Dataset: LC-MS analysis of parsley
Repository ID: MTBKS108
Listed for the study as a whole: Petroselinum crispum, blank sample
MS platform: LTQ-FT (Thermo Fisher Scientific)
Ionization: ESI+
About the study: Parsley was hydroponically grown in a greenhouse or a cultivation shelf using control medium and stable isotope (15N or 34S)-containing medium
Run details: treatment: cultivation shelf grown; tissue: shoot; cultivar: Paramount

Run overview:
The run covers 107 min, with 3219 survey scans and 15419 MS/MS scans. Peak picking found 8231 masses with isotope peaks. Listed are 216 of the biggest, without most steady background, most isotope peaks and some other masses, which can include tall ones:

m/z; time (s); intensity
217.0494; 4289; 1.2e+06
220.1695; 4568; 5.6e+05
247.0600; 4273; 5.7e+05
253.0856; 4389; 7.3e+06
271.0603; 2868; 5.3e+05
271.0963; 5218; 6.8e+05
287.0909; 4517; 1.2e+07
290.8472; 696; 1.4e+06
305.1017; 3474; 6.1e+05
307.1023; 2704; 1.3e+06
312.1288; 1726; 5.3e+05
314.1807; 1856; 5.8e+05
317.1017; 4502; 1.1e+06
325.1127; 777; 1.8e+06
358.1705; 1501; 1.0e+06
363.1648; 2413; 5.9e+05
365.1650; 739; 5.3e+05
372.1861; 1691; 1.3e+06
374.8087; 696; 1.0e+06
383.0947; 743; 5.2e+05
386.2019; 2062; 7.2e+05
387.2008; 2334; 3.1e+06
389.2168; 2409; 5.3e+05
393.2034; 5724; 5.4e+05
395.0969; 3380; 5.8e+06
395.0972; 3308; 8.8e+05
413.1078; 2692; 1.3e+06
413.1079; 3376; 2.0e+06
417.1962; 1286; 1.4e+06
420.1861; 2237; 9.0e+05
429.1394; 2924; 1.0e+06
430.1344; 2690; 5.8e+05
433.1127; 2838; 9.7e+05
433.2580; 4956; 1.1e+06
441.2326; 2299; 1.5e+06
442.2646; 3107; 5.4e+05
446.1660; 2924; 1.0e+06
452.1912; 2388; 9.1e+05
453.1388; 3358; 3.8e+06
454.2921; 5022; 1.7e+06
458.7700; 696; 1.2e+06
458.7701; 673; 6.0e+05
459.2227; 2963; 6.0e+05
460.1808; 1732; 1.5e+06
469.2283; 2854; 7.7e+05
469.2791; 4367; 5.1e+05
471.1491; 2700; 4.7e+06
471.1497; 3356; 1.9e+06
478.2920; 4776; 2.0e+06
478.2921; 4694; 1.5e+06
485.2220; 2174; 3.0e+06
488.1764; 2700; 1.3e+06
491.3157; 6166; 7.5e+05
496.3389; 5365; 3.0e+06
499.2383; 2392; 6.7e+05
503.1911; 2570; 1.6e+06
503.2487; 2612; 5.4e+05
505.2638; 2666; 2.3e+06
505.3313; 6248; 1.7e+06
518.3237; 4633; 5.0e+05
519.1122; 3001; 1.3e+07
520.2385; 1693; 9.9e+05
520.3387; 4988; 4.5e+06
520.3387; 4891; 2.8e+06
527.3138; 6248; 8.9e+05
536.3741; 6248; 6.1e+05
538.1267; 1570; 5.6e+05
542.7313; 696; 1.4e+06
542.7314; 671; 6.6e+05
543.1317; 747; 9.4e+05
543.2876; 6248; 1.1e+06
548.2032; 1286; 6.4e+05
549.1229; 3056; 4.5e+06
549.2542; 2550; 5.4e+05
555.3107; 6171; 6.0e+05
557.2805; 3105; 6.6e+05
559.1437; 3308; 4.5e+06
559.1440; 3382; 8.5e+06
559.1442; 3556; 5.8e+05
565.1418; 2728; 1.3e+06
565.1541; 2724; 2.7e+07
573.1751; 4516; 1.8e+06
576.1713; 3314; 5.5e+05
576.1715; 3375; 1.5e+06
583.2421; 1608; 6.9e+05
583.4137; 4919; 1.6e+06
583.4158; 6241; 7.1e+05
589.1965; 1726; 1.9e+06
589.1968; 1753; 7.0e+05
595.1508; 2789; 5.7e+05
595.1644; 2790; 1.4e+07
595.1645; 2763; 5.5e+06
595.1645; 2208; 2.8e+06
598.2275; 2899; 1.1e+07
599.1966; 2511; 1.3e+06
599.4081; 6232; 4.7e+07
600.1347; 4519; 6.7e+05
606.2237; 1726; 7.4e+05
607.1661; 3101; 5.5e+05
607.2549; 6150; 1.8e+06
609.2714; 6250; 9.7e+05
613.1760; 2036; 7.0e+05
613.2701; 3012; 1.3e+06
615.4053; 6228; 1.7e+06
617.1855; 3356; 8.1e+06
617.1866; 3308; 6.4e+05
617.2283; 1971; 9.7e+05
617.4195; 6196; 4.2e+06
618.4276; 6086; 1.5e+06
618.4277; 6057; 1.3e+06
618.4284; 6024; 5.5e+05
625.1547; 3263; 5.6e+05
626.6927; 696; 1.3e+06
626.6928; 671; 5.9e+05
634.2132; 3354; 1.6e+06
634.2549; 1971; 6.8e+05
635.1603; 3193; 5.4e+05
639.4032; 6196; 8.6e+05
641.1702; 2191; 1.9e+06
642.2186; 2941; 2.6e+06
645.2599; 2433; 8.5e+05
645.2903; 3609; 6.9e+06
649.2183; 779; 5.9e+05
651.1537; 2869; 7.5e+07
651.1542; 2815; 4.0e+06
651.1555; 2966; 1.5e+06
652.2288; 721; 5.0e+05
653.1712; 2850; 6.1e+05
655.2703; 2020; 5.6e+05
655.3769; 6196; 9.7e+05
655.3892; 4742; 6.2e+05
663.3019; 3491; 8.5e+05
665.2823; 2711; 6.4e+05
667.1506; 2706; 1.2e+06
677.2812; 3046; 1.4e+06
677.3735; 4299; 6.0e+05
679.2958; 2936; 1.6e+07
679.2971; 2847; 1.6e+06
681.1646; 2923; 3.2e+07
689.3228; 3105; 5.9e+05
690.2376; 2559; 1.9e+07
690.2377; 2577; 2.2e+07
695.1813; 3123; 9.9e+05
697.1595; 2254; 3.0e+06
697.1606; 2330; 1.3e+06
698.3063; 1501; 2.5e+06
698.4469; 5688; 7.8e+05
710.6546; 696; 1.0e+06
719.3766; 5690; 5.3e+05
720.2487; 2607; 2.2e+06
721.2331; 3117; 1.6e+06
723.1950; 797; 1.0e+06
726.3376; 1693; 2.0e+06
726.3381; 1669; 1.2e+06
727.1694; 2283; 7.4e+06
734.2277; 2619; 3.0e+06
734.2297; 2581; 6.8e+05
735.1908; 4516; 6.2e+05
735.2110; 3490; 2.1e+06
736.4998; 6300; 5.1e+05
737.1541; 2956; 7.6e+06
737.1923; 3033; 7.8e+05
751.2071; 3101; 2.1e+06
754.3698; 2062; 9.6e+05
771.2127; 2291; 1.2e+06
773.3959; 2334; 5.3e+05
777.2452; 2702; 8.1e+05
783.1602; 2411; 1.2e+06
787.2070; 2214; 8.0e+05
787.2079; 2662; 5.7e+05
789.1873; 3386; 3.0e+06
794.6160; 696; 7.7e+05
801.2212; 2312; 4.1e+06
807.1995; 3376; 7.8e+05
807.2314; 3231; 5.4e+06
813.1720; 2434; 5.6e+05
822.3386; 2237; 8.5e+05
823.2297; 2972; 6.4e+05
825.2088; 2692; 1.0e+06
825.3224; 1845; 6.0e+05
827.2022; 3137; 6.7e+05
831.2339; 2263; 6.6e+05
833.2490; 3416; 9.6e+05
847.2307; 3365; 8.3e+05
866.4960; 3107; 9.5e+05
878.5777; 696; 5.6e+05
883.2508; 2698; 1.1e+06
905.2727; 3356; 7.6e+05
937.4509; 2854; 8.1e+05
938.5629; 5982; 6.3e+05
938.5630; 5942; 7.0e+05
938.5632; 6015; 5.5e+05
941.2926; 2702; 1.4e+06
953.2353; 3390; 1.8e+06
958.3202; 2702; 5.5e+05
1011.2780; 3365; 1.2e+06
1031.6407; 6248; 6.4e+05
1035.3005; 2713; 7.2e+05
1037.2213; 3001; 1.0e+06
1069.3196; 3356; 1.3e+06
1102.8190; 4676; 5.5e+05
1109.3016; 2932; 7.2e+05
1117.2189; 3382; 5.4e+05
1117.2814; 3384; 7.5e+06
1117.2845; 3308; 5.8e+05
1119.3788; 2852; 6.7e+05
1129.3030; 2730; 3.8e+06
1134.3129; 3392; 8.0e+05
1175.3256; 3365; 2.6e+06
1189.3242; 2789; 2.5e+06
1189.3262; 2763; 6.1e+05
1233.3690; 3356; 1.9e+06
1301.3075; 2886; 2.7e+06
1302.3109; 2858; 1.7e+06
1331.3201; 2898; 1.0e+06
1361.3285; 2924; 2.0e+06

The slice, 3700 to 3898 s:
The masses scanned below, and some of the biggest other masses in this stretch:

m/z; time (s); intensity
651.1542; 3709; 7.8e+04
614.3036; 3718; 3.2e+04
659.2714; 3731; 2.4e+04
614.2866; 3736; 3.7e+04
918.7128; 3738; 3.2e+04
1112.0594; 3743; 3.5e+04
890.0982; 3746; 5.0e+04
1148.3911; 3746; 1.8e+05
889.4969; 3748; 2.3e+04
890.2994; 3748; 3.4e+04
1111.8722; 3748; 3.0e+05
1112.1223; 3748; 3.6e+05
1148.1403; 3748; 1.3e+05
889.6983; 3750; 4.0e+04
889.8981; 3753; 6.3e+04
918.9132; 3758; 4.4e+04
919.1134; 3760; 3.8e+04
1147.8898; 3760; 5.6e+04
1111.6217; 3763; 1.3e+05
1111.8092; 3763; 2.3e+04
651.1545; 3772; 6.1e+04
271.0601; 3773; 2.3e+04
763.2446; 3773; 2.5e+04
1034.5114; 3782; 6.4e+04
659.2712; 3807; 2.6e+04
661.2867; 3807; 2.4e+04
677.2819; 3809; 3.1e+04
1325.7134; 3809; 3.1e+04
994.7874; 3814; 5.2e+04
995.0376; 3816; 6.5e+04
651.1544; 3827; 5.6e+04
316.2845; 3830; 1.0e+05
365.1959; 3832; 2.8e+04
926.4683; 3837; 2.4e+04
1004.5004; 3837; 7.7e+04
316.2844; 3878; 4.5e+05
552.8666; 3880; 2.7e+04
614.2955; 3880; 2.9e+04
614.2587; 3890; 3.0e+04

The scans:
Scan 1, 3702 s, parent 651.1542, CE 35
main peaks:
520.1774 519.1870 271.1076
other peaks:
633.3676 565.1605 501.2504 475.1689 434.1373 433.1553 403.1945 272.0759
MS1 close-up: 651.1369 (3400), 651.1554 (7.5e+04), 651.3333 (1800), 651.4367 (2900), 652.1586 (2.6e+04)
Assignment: Composition C29H31O17+; not identified further. A better scan would help confirm this. Some main peaks are unassigned, so the spectrum may be mixed.

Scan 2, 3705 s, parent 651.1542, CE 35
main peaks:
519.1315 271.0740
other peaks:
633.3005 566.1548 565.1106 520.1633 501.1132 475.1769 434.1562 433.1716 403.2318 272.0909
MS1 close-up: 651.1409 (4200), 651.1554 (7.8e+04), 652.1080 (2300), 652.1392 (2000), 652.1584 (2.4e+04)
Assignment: Composition C29H31O17+; not identified further. A better scan would help confirm this.

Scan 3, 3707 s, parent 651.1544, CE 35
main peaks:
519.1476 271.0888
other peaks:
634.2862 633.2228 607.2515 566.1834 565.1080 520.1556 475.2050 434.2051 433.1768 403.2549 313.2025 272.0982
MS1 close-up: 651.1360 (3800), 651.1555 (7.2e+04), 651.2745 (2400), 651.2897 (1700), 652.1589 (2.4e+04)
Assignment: Composition C29H31O17+; not identified further. A better scan would help confirm this. Some main peaks are unassigned, so the spectrum may be mixed.

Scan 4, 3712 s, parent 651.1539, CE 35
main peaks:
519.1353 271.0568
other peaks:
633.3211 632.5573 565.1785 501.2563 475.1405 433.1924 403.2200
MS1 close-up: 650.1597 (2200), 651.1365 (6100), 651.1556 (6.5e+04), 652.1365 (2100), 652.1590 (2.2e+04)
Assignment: Composition C29H31O17+; not identified further. A better scan would help confirm this.

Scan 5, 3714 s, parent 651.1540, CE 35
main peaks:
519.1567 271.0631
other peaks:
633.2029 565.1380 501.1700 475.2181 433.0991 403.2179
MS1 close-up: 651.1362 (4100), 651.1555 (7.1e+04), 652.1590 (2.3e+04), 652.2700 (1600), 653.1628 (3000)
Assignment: Composition C29H31O17+; not identified further. A better scan would help confirm this. Some main peaks are unassigned, so the spectrum may be mixed.

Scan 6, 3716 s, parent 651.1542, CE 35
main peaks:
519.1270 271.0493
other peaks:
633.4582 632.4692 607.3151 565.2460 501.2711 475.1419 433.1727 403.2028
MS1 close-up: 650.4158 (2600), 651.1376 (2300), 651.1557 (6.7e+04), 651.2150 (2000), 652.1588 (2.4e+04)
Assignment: Composition C29H31O17+; not identified further. A better scan would help confirm this. Some main peaks are unassigned, so the spectrum may be mixed.

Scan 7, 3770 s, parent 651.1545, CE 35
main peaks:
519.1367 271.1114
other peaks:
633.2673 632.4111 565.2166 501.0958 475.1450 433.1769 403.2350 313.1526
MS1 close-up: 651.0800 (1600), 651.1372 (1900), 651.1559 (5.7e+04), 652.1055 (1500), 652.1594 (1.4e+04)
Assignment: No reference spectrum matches. Candidate ion formulas, none certain: C21H37N2O17P2+, score 0.34; C23H32N4O16P+, score 0.24.

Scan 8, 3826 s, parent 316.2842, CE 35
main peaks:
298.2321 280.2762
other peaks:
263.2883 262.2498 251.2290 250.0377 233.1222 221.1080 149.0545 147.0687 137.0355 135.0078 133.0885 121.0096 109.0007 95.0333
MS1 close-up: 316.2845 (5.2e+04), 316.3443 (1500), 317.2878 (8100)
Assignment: Best ion formula, uncertain: C18H38NO3+. A better scan would help confirm this. Some main peaks are unassigned, so the spectrum may be mixed.

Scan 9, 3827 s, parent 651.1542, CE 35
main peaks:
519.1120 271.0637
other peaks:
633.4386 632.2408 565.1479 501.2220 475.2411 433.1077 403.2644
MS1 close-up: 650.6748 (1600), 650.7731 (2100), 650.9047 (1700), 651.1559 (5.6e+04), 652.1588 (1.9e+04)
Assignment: Best ion formula, uncertain: C29H31O17+. This spectrum alone may not be enough to confirm it.

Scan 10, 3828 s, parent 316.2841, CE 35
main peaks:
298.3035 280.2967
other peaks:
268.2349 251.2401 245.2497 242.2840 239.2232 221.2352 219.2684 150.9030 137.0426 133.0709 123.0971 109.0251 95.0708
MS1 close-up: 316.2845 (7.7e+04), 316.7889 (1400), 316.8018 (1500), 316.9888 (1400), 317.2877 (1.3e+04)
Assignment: Best ion formula, uncertain: C18H38NO3+. A better scan would help confirm this. Some main peaks are unassigned, so the spectrum may be mixed.

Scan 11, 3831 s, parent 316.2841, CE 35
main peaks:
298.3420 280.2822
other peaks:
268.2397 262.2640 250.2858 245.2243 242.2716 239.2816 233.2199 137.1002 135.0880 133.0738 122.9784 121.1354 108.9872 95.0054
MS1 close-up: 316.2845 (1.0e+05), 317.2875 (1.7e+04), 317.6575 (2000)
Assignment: Best ion formula, uncertain: C18H38NO3+. A better scan would help confirm this. Some main peaks are unassigned, so the spectrum may be mixed.

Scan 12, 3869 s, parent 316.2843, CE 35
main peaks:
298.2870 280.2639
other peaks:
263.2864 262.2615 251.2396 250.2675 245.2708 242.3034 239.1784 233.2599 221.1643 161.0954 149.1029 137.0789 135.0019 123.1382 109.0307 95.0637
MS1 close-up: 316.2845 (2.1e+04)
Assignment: Best ion formula, uncertain: C18H38NO3+. Some main peaks are unassigned, so the spectrum may be mixed.

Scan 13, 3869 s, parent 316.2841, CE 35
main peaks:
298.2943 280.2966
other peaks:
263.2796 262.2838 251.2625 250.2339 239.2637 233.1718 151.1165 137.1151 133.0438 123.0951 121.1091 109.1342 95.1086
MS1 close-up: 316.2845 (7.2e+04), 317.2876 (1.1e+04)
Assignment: Best ion formula, uncertain: C18H38NO3+. A better scan would help confirm this. Some main peaks are unassigned, so the spectrum may be mixed.

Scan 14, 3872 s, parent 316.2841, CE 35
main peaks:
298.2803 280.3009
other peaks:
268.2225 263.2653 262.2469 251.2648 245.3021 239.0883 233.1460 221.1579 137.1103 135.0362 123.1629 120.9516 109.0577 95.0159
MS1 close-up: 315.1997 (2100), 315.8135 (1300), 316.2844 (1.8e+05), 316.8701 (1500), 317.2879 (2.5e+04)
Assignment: Best ion formula, uncertain: C18H38NO3+. A better scan would help confirm this. Some main peaks are unassigned, so the spectrum may be mixed.

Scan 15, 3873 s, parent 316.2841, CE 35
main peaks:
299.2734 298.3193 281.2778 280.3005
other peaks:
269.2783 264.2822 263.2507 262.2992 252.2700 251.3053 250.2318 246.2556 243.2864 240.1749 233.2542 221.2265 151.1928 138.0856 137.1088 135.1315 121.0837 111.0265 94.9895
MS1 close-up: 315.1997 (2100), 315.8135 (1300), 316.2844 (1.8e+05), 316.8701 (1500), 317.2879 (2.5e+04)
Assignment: Best ion formula, uncertain: C18H38NO3+. A better scan would help confirm this. Some main peaks are unassigned, so the spectrum may be mixed.

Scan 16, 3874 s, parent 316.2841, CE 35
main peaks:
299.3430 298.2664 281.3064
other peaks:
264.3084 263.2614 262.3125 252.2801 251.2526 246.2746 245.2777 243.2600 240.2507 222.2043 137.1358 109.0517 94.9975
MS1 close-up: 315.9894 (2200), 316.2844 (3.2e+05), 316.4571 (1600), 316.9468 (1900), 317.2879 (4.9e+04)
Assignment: Best ion formula, uncertain: C18H38NO3+. A better scan would help confirm this. Some main peaks are unassigned, so the spectrum may be mixed.

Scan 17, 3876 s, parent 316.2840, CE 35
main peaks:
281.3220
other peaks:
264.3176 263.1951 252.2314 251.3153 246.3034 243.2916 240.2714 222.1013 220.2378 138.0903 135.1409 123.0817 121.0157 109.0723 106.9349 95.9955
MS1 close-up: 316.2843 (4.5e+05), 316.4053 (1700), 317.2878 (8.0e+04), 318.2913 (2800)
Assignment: Best ion formula, uncertain: C18H38NO3+. A better scan would help confirm this. Some main peaks are unassigned, so the spectrum may be mixed.

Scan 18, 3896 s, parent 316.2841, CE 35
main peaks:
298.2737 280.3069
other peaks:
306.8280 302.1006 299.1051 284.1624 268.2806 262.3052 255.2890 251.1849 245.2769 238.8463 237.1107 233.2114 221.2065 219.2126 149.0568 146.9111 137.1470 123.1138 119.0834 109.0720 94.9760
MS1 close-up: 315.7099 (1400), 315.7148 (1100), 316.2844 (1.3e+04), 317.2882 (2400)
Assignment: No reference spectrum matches. No formula scored well. Neutral losses: H2O to 298.2737, HCl to 280.3069.

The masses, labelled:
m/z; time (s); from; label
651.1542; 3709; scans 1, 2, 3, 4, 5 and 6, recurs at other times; probably C29H31O17+ (the spectrum may be mixed) (perhaps background, or a peak's tail)
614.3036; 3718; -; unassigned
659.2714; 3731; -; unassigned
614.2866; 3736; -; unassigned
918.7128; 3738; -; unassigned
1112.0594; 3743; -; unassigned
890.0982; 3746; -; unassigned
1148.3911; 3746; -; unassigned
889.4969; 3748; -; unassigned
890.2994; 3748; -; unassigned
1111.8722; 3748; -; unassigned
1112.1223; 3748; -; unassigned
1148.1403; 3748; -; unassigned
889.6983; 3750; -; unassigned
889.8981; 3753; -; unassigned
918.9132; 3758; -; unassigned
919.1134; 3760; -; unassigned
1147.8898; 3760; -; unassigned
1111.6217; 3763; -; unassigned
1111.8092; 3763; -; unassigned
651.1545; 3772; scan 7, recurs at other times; unassigned (perhaps background, or a peak's tail)
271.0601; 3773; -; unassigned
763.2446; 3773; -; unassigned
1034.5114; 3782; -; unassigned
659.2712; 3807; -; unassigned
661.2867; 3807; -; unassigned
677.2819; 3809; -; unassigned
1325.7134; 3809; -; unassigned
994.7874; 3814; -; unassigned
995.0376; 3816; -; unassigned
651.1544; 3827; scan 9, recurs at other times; tentatively C29H31O17+ (perhaps background, or a peak's tail)
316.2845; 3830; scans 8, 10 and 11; tentatively C18H38NO3+ (the spectrum may be mixed)
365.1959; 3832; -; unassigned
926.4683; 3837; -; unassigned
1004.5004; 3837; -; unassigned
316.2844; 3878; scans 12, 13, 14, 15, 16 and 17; tentatively C18H38NO3+ (the spectrum may be mixed)
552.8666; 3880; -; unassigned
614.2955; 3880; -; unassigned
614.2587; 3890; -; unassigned